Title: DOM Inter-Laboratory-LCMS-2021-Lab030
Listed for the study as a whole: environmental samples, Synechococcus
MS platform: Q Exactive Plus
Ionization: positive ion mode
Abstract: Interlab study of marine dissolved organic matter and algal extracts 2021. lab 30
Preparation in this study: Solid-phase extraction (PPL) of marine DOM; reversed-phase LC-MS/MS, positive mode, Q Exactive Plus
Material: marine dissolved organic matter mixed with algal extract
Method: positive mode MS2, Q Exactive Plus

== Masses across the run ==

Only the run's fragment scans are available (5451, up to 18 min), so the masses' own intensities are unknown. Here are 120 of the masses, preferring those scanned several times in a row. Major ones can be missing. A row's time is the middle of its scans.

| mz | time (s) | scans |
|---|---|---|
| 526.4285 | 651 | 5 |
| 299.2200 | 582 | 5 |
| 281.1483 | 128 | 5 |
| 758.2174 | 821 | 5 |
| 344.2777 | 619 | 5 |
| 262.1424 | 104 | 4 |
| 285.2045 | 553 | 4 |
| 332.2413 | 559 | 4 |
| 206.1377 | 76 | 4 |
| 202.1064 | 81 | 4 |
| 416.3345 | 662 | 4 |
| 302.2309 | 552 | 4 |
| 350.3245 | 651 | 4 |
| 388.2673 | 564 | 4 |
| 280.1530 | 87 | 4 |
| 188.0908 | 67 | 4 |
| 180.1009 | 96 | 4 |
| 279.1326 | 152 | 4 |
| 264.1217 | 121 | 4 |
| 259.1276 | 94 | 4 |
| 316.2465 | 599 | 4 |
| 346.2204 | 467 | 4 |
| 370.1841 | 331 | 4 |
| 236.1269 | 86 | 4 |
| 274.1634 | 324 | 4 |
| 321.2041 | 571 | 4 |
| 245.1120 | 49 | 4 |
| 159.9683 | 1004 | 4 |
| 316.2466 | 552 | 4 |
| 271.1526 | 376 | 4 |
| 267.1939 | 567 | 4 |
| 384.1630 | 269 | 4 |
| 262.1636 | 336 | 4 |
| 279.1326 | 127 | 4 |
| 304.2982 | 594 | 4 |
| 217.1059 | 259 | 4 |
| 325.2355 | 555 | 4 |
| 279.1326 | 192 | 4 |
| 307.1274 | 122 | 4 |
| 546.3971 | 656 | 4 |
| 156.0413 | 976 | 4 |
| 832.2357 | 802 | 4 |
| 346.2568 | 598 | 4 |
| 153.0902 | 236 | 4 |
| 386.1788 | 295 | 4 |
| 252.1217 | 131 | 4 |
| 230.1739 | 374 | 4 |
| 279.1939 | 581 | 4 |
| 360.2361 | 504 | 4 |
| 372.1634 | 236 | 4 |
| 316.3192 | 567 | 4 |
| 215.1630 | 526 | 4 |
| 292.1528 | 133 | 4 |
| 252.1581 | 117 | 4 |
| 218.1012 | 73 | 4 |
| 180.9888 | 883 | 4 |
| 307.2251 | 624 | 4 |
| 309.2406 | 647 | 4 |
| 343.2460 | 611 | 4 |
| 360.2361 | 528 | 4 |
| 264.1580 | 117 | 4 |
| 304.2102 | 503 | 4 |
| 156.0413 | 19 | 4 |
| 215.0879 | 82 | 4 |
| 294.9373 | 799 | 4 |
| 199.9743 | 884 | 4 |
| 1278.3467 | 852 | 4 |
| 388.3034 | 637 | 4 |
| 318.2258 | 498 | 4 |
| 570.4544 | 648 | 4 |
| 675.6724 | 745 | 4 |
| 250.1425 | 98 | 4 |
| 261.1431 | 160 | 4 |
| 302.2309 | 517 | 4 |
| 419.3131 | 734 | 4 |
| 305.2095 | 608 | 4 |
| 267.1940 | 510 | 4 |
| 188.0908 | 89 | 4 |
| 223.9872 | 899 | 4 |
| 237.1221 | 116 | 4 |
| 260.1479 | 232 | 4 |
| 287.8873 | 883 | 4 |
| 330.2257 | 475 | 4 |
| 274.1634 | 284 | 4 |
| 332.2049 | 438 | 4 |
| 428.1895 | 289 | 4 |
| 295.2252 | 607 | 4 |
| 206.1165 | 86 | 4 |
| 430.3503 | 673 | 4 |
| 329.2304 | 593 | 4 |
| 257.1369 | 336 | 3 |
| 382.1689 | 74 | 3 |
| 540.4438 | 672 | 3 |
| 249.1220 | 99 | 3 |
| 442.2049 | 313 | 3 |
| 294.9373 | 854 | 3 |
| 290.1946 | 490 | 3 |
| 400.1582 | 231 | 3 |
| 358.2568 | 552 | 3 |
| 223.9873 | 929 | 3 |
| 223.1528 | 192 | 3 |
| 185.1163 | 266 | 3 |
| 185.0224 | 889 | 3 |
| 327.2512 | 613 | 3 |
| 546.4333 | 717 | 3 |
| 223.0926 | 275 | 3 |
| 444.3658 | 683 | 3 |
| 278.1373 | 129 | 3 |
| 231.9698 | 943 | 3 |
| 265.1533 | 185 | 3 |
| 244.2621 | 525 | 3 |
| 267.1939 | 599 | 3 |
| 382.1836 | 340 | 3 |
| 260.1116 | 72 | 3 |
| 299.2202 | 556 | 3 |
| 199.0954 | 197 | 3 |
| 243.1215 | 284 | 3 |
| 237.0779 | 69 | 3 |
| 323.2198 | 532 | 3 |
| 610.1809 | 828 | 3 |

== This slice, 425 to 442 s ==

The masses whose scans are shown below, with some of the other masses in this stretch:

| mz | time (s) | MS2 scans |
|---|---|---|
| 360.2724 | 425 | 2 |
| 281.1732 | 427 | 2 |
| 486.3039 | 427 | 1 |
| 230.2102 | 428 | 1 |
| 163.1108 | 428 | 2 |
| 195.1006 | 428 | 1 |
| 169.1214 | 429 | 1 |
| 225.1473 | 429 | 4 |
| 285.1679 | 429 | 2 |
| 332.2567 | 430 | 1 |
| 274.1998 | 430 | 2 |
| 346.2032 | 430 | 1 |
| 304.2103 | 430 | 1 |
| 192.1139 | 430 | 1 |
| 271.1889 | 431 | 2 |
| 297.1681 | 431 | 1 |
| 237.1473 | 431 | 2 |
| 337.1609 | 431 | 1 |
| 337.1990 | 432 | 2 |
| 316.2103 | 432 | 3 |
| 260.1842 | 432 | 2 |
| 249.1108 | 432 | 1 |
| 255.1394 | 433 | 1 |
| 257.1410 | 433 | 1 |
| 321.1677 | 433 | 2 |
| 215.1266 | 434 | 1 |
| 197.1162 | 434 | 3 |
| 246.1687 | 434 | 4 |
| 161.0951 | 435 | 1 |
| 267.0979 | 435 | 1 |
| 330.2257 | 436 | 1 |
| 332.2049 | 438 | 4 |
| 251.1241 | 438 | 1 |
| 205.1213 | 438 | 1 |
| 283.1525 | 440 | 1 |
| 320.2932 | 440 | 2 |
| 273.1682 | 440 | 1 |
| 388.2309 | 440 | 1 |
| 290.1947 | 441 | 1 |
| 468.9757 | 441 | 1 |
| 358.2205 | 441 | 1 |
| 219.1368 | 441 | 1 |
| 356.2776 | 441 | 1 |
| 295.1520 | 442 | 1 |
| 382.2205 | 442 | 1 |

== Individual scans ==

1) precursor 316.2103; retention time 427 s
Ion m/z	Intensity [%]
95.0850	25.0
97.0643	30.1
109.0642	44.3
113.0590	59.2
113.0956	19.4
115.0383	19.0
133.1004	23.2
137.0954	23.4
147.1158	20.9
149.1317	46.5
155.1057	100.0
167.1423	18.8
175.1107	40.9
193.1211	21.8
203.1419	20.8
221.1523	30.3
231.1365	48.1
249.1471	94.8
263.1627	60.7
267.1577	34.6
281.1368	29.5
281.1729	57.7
Likely formula C16H26O5 ([M+NH4]+, ion C16H30NO5+). Estimated probability 0.98.
Peak assignments:
- 281.1729 C16H25O4+ (H2O + NH3 lost)
- 267.1577 C15H23O4+
- 263.1627 C16H23O3+ (2 H2O + NH3 lost)
- 249.1471 C15H21O3+
- 231.1365 C15H19O2+
- 221.1523 C14H21O2+
- 203.1419 C14H19O+
- 167.1423 C11H19O+
- 155.1057 C9H15O2+
- 149.1317 C11H17+
- 147.1158 C11H15+
- 137.0954 C9H13O+
- 133.1004 C10H13+
- 115.0383 C5H7O3+
- 113.0956 C7H13O+
- 113.0590 C6H9O2+
- 109.0642 C7H9O+
- 97.0643 C6H9O+
- 95.0850 C7H11+

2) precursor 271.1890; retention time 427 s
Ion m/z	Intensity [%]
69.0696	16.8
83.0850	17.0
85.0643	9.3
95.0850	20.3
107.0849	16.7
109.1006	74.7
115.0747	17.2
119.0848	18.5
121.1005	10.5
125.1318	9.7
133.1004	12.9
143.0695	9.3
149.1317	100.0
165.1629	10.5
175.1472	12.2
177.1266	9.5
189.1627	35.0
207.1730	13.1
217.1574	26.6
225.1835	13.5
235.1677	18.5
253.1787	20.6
Composition C15H27O4+; not identified further. Estimated probability 1.00.
Peak assignments:
- 253.1787 C15H25O3+ (H2O lost)
- 235.1677 C15H23O2+ (2 H2O lost)
- 225.1835 C14H25O2+ (CH2O2 lost)
- 217.1574 C15H21O+ (3 H2O lost)
- 207.1730 C14H23O+ (CH2O2 + H2O lost)
- 189.1627 C14H21+
- 177.1266 C12H17O+
- 175.1472 C13H19+
- 165.1629 C12H21+
- 149.1317 C11H17+
- 143.0695 C7H11O3+
- 133.1004 C10H13+
- 125.1318 C9H17+
- 119.0848 C9H11+
- 115.0747 C6H11O2+
- 109.1006 C8H13+
- 107.0849 C8H11+
- 95.0850 C7H11+
- 85.0643 C5H9O+
- 83.0850 C6H11+
- 69.0696 C5H9+

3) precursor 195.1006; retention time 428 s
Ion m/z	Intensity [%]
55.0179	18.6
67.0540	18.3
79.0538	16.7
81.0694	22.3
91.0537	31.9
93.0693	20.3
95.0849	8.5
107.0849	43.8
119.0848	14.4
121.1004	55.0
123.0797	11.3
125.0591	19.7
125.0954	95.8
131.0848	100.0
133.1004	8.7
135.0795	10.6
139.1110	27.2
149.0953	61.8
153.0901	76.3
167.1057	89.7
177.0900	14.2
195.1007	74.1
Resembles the [M+H-H2O]+ spectrum of a known compound (CC1(C)C2CCC1(C(=O)O)C(=O)C2, m/z 165.0910); the precursor differs by +CH2O. Ion formula C11H15O3+. The scaffold is a hypothesis.
Peak assignments:
- 195.1007 C11H15O3+ precursor
- 177.0900 C11H13O2+ (H2O lost)
- 167.1057 C10H15O2+ (CO lost)
- 153.0901 C9H13O2+ (C2H2O lost)
- 149.0953 C10H13O+ (CH2O2 lost)
- 139.1110 C9H15O+ (C2O2 lost)
- 135.0795 C9H11O+ (C2H4O2 lost)
- 125.0954 C8H13O+ (C3H2O2 lost)
- 125.0591 C7H9O2+ (C4H6O lost)
- 123.0797 C8H11O+ (C3H4O2 lost)
- 119.0848 C9H11+ (C2H4O3 lost)
- 107.0849 C8H11+ (C3H4O3 lost)
- 95.0849 C7H11+
- 93.0693 C7H9+
- 91.0537 C7H7+
- 81.0694 C6H9+
- 79.0538 C6H7+
- 67.0540 C5H7+
- 55.0179 C3H3O+

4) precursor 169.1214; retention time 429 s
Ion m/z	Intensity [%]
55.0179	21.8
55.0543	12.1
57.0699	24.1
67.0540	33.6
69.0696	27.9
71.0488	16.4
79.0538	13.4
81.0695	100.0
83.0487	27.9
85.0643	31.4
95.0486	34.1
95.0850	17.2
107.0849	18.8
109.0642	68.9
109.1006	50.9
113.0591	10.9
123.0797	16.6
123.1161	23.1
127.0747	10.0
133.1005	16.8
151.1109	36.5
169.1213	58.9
Composition C10H17O2+; not identified further. Estimated probability 1.00.
Peak assignments:
- 169.1213 C10H17O2+ precursor
- 151.1109 C10H15O+ (H2O lost)
- 133.1005 C10H13+ (2 H2O lost)
- 127.0747 C7H11O2+ (C3H6 lost)
- 123.1161 C9H15+ (CH2O2 lost)
- 123.0797 C8H11O+ (C2H6O lost)
- 113.0591 C6H9O2+ (C4H8 lost)
- 109.1006 C8H13+ (C2H4O2 lost)
- 109.0642 C7H9O+ (C3H8O lost)
- 107.0849 C8H11+ (C2H6O2 lost)
- 95.0850 C7H11+ (C3H6O2 lost)
- 95.0486 C6H7O+ (C4H10O lost)
- 85.0643 C5H9O+ (C5H8O lost)
- 83.0487 C5H7O+ (C5H10O lost)
- 81.0695 C6H9+ (C4H8O2 lost)
- 79.0538 C6H7+ (C4H10O2 lost)
- 71.0488 C4H7O+ (C6H10O lost)
- 69.0696 C5H9+
- 67.0540 C5H7+
- 57.0699 C4H9+
- 55.0543 C4H7+
- 55.0179 C3H3O+

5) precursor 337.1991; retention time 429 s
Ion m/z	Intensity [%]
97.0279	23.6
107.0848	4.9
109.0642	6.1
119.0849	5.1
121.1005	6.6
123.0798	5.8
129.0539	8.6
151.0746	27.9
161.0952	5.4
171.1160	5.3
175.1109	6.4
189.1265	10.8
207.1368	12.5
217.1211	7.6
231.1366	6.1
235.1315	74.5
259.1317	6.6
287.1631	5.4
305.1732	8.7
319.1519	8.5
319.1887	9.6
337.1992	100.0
Composition C19H29O5+; not identified further. Estimated probability 1.00.
Peak assignments:
- 337.1992 C19H29O5+ precursor
- 319.1887 C19H27O4+ (H2O lost)
- 305.1732 C18H25O4+ (CH4O lost)
- 287.1631 C18H23O3+
- 259.1317 C16H19O3+
- 235.1315 C14H19O3+
- 231.1366 C15H19O2+
- 217.1211 C14H17O2+
- 207.1368 C13H19O2+
- 189.1265 C13H17O+
- 175.1109 C12H15O+
- 171.1160 C13H15+
- 161.0952 C11H13O+
- 151.0746 C9H11O2+
- 129.0539 C6H9O3+
- 123.0798 C8H11O+
- 119.0849 C9H11+
- 109.0642 C7H9O+
- 107.0848 C8H11+
- 97.0279 C5H5O2+

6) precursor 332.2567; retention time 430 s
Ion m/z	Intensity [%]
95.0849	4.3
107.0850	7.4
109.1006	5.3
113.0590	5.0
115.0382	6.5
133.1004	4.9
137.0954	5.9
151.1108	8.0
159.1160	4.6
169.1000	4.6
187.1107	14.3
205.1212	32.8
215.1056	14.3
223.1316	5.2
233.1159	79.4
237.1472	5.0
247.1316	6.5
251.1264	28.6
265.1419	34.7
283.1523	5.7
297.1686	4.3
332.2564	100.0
By mass alone: 159.1160 C12H15+, 151.1108 C10H15O+, 137.0954 C9H13O+, 133.1004 C10H13+, 115.0382 C5H7O3+, 113.0590 C6H9O2+, 109.1006 C8H13+, 107.0850 C8H11+, 95.0849 C7H11+. No formula scored well. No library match.

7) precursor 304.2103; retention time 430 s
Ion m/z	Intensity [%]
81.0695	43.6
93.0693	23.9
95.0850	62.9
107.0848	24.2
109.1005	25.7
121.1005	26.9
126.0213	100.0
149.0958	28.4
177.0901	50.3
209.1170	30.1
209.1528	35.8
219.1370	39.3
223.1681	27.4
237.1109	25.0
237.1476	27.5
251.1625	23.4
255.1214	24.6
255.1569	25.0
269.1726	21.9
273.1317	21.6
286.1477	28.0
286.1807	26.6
Composition C15H30NO5+; not identified further. Another ion of the same compound would help confirm this. Estimated probability 0.91.
Peak assignments:
- 269.1726 C15H25O4+ (H2O + NH3 lost)
- 255.1569 C14H23O4+
- 251.1625 C15H23O3+ (2 H2O + NH3 lost)
- 237.1476 C14H21O3+
- 223.1681 C14H23O2+
- 219.1370 C14H19O2+
- 209.1528 C13H21O2+
- 209.1170 C12H17O3+
- 149.0958 C10H13O+
- 109.1005 C8H13+
- 107.0848 C8H11+
- 95.0850 C7H11+
- 93.0693 C7H9+
- 81.0695 C6H9+

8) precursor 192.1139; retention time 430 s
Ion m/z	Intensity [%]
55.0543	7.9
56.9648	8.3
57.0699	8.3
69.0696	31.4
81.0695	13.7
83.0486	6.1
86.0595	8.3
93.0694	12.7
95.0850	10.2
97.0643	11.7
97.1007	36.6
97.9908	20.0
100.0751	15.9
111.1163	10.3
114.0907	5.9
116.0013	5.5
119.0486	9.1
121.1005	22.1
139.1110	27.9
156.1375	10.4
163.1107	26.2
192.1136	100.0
Neutral losses: HCl to 156.1375. By mass alone: 163.1107 C11H15O+, 156.1375 C9H18NO+, 139.1110 C9H15O+, 114.0907 C6H12NO+, 111.1163 C8H15+, 100.0751 C5H10NO+, 97.1007 C7H13+, 97.0643 C6H9O+, 95.0850 C7H11+, 93.0694 C7H9+, 86.0595 C4H8NO+, 83.0486 C5H7O+, 81.0695 C6H9+, 69.0696 C5H9+, 57.0699 C4H9+, 55.0543 C4H7+. No formula scored well. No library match.

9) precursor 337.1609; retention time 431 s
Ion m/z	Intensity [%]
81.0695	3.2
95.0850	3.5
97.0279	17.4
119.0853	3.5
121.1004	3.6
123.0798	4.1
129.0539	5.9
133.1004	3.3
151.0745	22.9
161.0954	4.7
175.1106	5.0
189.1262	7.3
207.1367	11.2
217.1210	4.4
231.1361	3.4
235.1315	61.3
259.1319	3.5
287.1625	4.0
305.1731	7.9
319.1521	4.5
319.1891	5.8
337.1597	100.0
Likely formula C16H26O6 ([M+Na]+, ion C16H26NaO6+). Another ion of the same compound would help confirm this. Estimated probability 0.87.
Peak assignments:
- 337.1597 C16H26NaO6+ precursor
- 259.1319 C16H19O3+
- 235.1315 C14H19O3+
- 231.1361 C15H19O2+
- 217.1210 C14H17O2+
- 207.1367 C13H19O2+
- 189.1262 C13H17O+
- 175.1106 C12H15O+
- 161.0954 C11H13O+
- 151.0745 C9H11O2+
- 133.1004 C10H13+
- 129.0539 C6H9O3+
- 123.0798 C8H11O+
- 119.0853 C9H11+
- 97.0279 C5H5O2+
- 95.0850 C7H11+
- 81.0695 C6H9+

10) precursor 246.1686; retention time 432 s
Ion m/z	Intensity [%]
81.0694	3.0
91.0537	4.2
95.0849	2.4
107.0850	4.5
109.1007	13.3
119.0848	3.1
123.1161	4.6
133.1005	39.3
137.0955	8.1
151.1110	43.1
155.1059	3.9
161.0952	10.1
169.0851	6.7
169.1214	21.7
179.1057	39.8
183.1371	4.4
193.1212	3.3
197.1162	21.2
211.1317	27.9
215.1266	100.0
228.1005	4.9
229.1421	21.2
Composition C12H24NO4+; not identified further. Estimated probability 1.00.
Peak assignments:
- 229.1421 C12H21O4+ (NH3 lost)
- 215.1266 C11H19O4+ (CH5N lost)
- 211.1317 C12H19O3+ (H2O + NH3 lost)
- 197.1162 C11H17O3+
- 183.1371 C11H19O2+ (CH5NO2 lost)
- 179.1057 C11H15O2+
- 169.1214 C10H17O2+ (C2H7NO2 lost)
- 169.0851 C9H13O3+
- 161.0952 C11H13O+
- 151.1110 C10H15O+
- 137.0955 C9H13O+
- 133.1005 C10H13+
- 123.1161 C9H15+
- 109.1007 C8H13+
- 107.0850 C8H11+
- 91.0537 C7H7+

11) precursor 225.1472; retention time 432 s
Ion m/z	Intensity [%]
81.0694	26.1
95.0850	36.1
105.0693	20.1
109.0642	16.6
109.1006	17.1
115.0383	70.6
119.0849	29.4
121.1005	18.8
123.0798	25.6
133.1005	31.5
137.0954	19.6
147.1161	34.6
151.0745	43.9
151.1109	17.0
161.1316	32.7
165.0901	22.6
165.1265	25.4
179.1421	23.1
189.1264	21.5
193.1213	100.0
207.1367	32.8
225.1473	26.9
Composition C13H21O3+; not identified further. Estimated probability 1.00.
Peak assignments:
- 225.1473 C13H21O3+ precursor
- 207.1367 C13H19O2+ (H2O lost)
- 193.1213 C12H17O2+ (CH4O lost)
- 189.1264 C13H17O+ (2 H2O lost)
- 179.1421 C12H19O+ (CH2O2 lost)
- 165.1265 C11H17O+ (C2H4O2 lost)
- 165.0901 C10H13O2+ (C3H8O lost)
- 161.1316 C12H17+ (CH2O2 + H2O lost)
- 151.1109 C10H15O+ (C3H6O2 lost)
- 151.0745 C9H11O2+ (C4H10O lost)
- 147.1161 C11H15+ (C2H6O3 lost)
- 137.0954 C9H13O+ (C4H8O2 lost)
- 133.1005 C10H13+ (C3H8O3 lost)
- 123.0798 C8H11O+
- 119.0849 C9H11+
- 115.0383 C5H7O3+
- 109.1006 C8H13+
- 109.0642 C7H9O+
- 105.0693 C8H9+
- 95.0850 C7H11+
- 81.0694 C6H9+

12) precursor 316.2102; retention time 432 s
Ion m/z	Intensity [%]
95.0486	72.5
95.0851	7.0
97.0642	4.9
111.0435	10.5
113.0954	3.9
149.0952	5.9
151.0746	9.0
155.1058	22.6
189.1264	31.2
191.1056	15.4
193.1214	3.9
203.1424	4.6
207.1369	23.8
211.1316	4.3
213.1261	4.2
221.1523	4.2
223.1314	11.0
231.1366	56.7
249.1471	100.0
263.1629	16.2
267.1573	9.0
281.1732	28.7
Composition C16H30NO5+; not identified further. Estimated probability 1.00.
Peak assignments:
- 281.1732 C16H25O4+ (H2O + NH3 lost)
- 267.1573 C15H23O4+
- 263.1629 C16H23O3+ (2 H2O + NH3 lost)
- 249.1471 C15H21O3+
- 231.1366 C15H19O2+
- 223.1314 C13H19O3+
- 221.1523 C14H21O2+
- 213.1261 C15H17O+
- 211.1316 C12H19O3+
- 207.1369 C13H19O2+
- 203.1424 C14H19O+
- 189.1264 C13H17O+
- 155.1058 C9H15O2+
- 151.0746 C9H11O2+
- 149.0952 C10H13O+
- 111.0435 C6H7O2+
- 97.0642 C6H9O+
- 95.0851 C7H11+
- 95.0486 C6H7O+

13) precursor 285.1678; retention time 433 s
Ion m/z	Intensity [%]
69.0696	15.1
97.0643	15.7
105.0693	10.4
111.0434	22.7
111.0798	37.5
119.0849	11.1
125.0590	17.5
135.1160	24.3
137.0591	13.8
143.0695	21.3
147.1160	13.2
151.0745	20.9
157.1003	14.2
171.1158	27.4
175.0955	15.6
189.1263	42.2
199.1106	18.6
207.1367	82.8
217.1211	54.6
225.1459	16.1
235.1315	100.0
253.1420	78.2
A weak lead: FA 14:3;O3 methyl ester, C15H24O5, [M+H]+. Estimated probability 0.53.
Peak assignments:
- 253.1420 C14H21O4+ (CH4O lost)
- 235.1315 C14H19O3+
- 217.1211 C14H17O2+
- 207.1367 C13H19O2+ (C2H6O3 lost)
- 199.1106 C14H15O+
- 189.1263 C13H17O+
- 175.0955 C8H15O4+
- 171.1158 C13H15+
- 157.1003 C12H13+
- 151.0745 C9H11O2+
- 147.1160 C11H15+
- 143.0695 C7H11O3+
- 137.0591 C8H9O2+
- 135.1160 C10H15+
- 125.0590 C7H9O2+
- 119.0849 C9H11+
- 111.0798 C7H11O+
- 111.0434 C6H7O2+
- 105.0693 C8H9+
- 97.0643 C6H9O+
- 69.0696 C5H9+

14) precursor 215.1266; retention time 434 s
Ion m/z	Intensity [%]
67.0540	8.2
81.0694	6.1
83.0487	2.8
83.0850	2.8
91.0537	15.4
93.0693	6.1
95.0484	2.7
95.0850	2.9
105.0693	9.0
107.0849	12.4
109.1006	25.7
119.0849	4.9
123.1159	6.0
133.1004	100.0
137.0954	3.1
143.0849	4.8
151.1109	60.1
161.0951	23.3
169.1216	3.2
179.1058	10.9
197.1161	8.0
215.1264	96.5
Composition C11H19O4+; not identified further. Estimated probability 1.00.
Peak assignments:
- 215.1264 C11H19O4+ precursor
- 197.1161 C11H17O3+ (H2O lost)
- 179.1058 C11H15O2+ (2 H2O lost)
- 161.0951 C11H13O+ (3 H2O lost)
- 151.1109 C10H15O+ (CH2O2 + H2O lost)
- 143.0849 C11H11+
- 133.1004 C10H13+
- 123.1159 C9H15+ (C2H4O4 lost)
- 119.0849 C9H11+
- 109.1006 C8H13+
- 107.0849 C8H11+
- 105.0693 C8H9+
- 93.0693 C7H9+
- 91.0537 C7H7+
- 81.0694 C6H9+
- 67.0540 C5H7+

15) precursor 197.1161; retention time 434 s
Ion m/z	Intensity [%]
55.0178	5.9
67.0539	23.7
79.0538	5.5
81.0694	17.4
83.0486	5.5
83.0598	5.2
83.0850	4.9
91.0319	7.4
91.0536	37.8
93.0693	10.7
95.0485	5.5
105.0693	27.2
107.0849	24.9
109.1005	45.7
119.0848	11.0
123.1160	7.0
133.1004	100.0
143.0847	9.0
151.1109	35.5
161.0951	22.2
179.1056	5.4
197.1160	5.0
Composition C11H17O3+; not identified further. Estimated probability 1.00.
Peak assignments:
- 197.1160 C11H17O3+ precursor
- 179.1056 C11H15O2+ (H2O lost)
- 161.0951 C11H13O+ (2 H2O lost)
- 151.1109 C10H15O+ (CH2O2 lost)
- 143.0847 C11H11+ (3 H2O lost)
- 133.1004 C10H13+ (CH2O2 + H2O lost)
- 123.1160 C9H15+ (C2H2O3 lost)
- 119.0848 C9H11+ (C2H6O3 lost)
- 109.1005 C8H13+ (C3H4O3 lost)
- 107.0849 C8H11+ (C3H6O3 lost)
- 105.0693 C8H9+ (C3H8O3 lost)
- 95.0485 C6H7O+
- 93.0693 C7H9+
- 91.0536 C7H7+
- 83.0850 C6H11+
- 83.0486 C5H7O+
- 81.0694 C6H9+
- 79.0538 C6H7+
- 67.0539 C5H7+
- 55.0178 C3H3O+

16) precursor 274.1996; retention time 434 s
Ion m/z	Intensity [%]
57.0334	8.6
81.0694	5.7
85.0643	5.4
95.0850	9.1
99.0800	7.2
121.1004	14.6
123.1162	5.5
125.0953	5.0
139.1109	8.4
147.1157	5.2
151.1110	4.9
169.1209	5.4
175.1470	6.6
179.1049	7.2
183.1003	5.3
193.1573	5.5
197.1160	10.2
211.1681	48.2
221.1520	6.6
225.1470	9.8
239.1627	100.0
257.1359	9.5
Likely formula C14H24O4 ([M+NH4]+, ion C14H28NO4+). Estimated probability 0.99.
Peak assignments:
- 239.1627 C14H23O3+ (H2O + NH3 lost)
- 225.1470 C13H21O3+
- 221.1520 C14H21O2+ (2 H2O + NH3 lost)
- 211.1681 C13H23O2+ (CH5NO2 lost)
- 197.1160 C11H17O3+
- 193.1573 C13H21O+
- 179.1049 C11H15O2+
- 175.1470 C13H19+
- 169.1209 C10H17O2+
- 147.1157 C11H15+
- 139.1109 C9H15O+
- 125.0953 C8H13O+
- 123.1162 C9H15+
- 99.0800 C6H11O+
- 95.0850 C7H11+
- 85.0643 C5H9O+
- 81.0694 C6H9+
- 57.0334 C3H5O+

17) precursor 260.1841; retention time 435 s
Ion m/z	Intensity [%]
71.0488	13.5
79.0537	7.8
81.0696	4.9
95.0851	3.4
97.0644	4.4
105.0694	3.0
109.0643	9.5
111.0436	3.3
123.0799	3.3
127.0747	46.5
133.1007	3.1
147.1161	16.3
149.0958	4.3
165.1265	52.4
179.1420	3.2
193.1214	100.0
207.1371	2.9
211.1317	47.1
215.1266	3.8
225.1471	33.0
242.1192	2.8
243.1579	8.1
Composition C13H26NO4+; not identified further. Estimated probability 1.00.
Peak assignments:
- 243.1579 C13H23O4+ (NH3 lost)
- 225.1471 C13H21O3+ (H2O + NH3 lost)
- 211.1317 C12H19O3+
- 193.1214 C12H17O2+
- 165.1265 C11H17O+
- 149.0958 C10H13O+
- 147.1161 C11H15+
- 127.0747 C7H11O2+
- 109.0643 C7H9O+
- 97.0644 C6H9O+
- 81.0696 C6H9+
- 79.0537 C6H7+
- 71.0488 C4H7O+

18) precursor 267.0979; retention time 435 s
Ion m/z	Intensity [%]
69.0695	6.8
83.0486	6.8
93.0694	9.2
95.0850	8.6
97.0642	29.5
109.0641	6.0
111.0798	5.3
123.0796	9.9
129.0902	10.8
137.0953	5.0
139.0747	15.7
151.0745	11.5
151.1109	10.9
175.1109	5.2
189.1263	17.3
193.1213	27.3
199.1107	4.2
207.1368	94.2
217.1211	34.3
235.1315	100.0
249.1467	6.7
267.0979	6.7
Tentative composition C12H20KO4+. Another ion of the same compound would help confirm this. Some main peaks are unassigned, so the spectrum may be mixed.

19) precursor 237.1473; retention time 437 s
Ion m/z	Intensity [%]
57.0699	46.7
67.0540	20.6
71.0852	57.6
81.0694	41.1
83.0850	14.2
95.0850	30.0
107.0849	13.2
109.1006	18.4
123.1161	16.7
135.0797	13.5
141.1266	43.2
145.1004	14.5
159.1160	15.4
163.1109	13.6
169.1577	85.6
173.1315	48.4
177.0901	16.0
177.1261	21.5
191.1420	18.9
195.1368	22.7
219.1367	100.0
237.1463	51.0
Composition C14H21O3+; not identified further. Estimated probability 0.99.
Peak assignments:
- 237.1463 C14H21O3+ precursor
- 219.1367 C14H19O2+ (H2O lost)
- 195.1368 C12H19O2+ (C2H2O lost)
- 191.1420 C13H19O+ (CH2O2 lost)
- 177.1261 C12H17O+ (C2H4O2 lost)
- 177.0901 C11H13O2+ (C3H8O lost)
- 173.1315 C13H17+ (CH2O2 + H2O lost)
- 163.1109 C11H15O+ (C3H6O2 lost)
- 159.1160 C12H15+ (C2H6O3 lost)
- 145.1004 C11H13+ (C3H8O3 lost)
- 141.1266 C9H17O+ (C5H4O2 lost)
- 135.0797 C9H11O+
- 123.1161 C9H15+
- 109.1006 C8H13+
- 107.0849 C8H11+
- 95.0850 C7H11+
- 83.0850 C6H11+
- 81.0694 C6H9+
- 71.0852 C5H11+
- 67.0540 C5H7+
- 57.0699 C4H9+

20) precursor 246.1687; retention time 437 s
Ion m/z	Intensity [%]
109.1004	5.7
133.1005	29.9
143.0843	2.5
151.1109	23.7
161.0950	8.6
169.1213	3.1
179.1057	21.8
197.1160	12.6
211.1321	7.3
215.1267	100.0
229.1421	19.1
Composition C12H24NO4+; not identified further. Estimated probability 1.00.
Peak assignments:
- 229.1421 C12H21O4+ (NH3 lost)
- 215.1267 C11H19O4+ (CH5N lost)
- 211.1321 C12H19O3+ (H2O + NH3 lost)
- 197.1160 C11H17O3+
- 179.1057 C11H15O2+
- 161.0950 C11H13O+
- 151.1109 C10H15O+
- 133.1005 C10H13+
- 109.1004 C8H13+

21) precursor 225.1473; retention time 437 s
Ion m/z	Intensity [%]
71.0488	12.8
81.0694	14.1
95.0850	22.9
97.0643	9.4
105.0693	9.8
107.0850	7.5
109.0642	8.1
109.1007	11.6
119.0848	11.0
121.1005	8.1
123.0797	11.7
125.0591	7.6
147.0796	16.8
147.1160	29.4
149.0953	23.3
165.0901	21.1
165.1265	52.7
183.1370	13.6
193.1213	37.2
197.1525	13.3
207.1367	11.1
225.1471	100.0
Composition C13H21O3+; not identified further. Estimated probability 1.00.
Peak assignments:
- 225.1471 C13H21O3+ precursor
- 207.1367 C13H19O2+ (H2O lost)
- 197.1525 C12H21O2+ (CO lost)
- 193.1213 C12H17O2+ (CH4O lost)
- 183.1370 C11H19O2+ (C2H2O lost)
- 165.1265 C11H17O+ (C2H4O2 lost)
- 165.0901 C10H13O2+ (C3H8O lost)
- 149.0953 C10H13O+ (C3H8O2 lost)
- 147.1160 C11H15+ (C2H6O3 lost)
- 147.0796 C10H11O+
- 125.0591 C7H9O2+
- 123.0797 C8H11O+
- 119.0848 C9H11+
- 109.1007 C8H13+
- 109.0642 C7H9O+
- 107.0850 C8H11+
- 105.0693 C8H9+
- 97.0643 C6H9O+
- 95.0850 C7H11+
- 81.0694 C6H9+
- 71.0488 C4H7O+

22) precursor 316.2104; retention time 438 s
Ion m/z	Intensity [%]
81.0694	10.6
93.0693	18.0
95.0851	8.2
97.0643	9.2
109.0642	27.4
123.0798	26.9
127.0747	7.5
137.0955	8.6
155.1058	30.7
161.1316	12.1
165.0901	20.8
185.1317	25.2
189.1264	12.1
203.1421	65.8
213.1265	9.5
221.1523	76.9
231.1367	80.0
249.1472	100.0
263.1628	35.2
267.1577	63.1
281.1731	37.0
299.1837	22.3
Composition C16H30NO5+; not identified further. Estimated probability 1.00.
Peak assignments:
- 299.1837 C16H27O5+ (NH3 lost)
- 281.1731 C16H25O4+ (H2O + NH3 lost)
- 267.1577 C15H23O4+
- 263.1628 C16H23O3+ (2 H2O + NH3 lost)
- 249.1472 C15H21O3+
- 231.1367 C15H19O2+
- 221.1523 C14H21O2+
- 213.1265 C15H17O+
- 203.1421 C14H19O+
- 189.1264 C13H17O+
- 185.1317 C14H17+
- 165.0901 C10H13O2+
- 161.1316 C12H17+
- 155.1058 C9H15O2+
- 137.0955 C9H13O+
- 127.0747 C7H11O2+
- 123.0798 C8H11O+
- 109.0642 C7H9O+
- 97.0643 C6H9O+
- 95.0851 C7H11+
- 93.0693 C7H9+
- 81.0694 C6H9+

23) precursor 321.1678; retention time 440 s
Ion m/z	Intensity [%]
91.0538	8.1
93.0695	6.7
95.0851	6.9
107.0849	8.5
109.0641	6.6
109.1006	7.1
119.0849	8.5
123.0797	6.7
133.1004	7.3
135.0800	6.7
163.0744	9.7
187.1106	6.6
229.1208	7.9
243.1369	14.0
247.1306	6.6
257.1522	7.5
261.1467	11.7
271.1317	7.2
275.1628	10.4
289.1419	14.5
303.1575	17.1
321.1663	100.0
Composition C18H25O5+; not identified further. Estimated probability 1.00.
Peak assignments:
- 321.1663 C18H25O5+ precursor
- 303.1575 C18H23O4+ (H2O lost)
- 289.1419 C17H21O4+ (CH4O lost)
- 275.1628 C17H23O3+ (CH2O2 lost)
- 271.1317 C17H19O3+
- 261.1467 C16H21O3+ (C2H4O2 lost)
- 257.1522 C17H21O2+ (CH2O2 + H2O lost)
- 247.1306 C15H19O3+ (C3H6O2 lost)
- 243.1369 C16H19O2+ (C2H6O3 lost)
- 229.1208 C15H17O2+ (C3H8O3 lost)
- 187.1106 C13H15O+
- 163.0744 C10H11O2+
- 135.0800 C9H11O+
- 133.1004 C10H13+
- 123.0797 C8H11O+
- 119.0849 C9H11+
- 109.1006 C8H13+
- 109.0641 C7H9O+
- 107.0849 C8H11+
- 95.0851 C7H11+
- 93.0695 C7H9+
- 91.0538 C7H7+

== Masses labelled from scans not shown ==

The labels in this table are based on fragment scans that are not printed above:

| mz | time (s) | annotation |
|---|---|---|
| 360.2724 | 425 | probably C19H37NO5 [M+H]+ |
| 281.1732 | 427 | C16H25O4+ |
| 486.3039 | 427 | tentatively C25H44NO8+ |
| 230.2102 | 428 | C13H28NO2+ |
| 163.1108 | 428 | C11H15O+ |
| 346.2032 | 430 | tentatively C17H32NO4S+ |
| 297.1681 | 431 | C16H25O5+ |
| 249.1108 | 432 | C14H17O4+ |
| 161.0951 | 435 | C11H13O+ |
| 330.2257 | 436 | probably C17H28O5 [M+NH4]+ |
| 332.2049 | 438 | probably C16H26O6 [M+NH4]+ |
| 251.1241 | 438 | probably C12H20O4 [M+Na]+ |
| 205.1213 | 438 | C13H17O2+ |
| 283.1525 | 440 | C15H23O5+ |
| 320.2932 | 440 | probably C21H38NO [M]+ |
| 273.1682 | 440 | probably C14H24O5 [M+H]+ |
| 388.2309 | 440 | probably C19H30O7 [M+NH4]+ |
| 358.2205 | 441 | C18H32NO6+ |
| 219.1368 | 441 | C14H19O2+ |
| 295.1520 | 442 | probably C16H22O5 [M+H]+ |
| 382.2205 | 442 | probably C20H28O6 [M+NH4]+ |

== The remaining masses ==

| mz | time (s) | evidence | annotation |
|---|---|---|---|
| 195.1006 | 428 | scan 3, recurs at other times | C11H15O3+ (perhaps background, or a peak's tail) |
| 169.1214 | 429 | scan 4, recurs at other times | C10H17O2+ (perhaps background, or a peak's tail) |
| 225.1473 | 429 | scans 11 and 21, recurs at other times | C13H21O3+ (perhaps background, or a peak's tail) |
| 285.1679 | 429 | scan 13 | tentatively FA 14:3;O3 methyl ester, C15H24O5 [M+H]+ |
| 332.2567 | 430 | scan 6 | unknown |
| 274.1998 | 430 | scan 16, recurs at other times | probably C14H24O4 [M+NH4]+ (perhaps background, or a peak's tail) |
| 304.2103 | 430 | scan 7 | probably C15H30NO5+ |
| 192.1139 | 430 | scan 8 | unknown |
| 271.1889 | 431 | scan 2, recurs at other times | C15H27O4+ (perhaps background, or a peak's tail) |
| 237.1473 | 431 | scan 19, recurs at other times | C14H21O3+ (perhaps background, or a peak's tail) |
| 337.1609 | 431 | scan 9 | probably C16H26O6 [M+Na]+ |
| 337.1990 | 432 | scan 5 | C19H29O5+ |
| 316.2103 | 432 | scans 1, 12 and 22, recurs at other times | probably C16H26O5 [M+NH4]+ (perhaps background, or a peak's tail) |
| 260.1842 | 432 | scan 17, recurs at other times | C13H26NO4+ (perhaps background, or a peak's tail) |
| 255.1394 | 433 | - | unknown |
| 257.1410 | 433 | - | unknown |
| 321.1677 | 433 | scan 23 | C18H25O5+ |
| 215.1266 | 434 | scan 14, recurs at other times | C11H19O4+ (perhaps background, or a peak's tail) |
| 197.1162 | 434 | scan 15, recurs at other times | C11H17O3+ (perhaps background, or a peak's tail) |
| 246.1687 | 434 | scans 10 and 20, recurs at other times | C12H24NO4+ (perhaps background, or a peak's tail) |
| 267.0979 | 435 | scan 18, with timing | probably [M+K]+ of the molecule that gives 251.1241 (C12H20O4) |
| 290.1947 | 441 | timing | probably [M+NH4]+ of the molecule that gives 273.1682 (C14H24O5) |
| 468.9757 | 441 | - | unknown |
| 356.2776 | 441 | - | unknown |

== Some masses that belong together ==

- At 438 s, 2 masses probably come from one molecule, C12H20O4: 251.1241 [M+Na]+ and 267.0979 [M+K]+.
- At 440 s, 2 masses probably come from one molecule, C14H24O5: 273.1682 [M+H]+ and 290.1947 [M+NH4]+.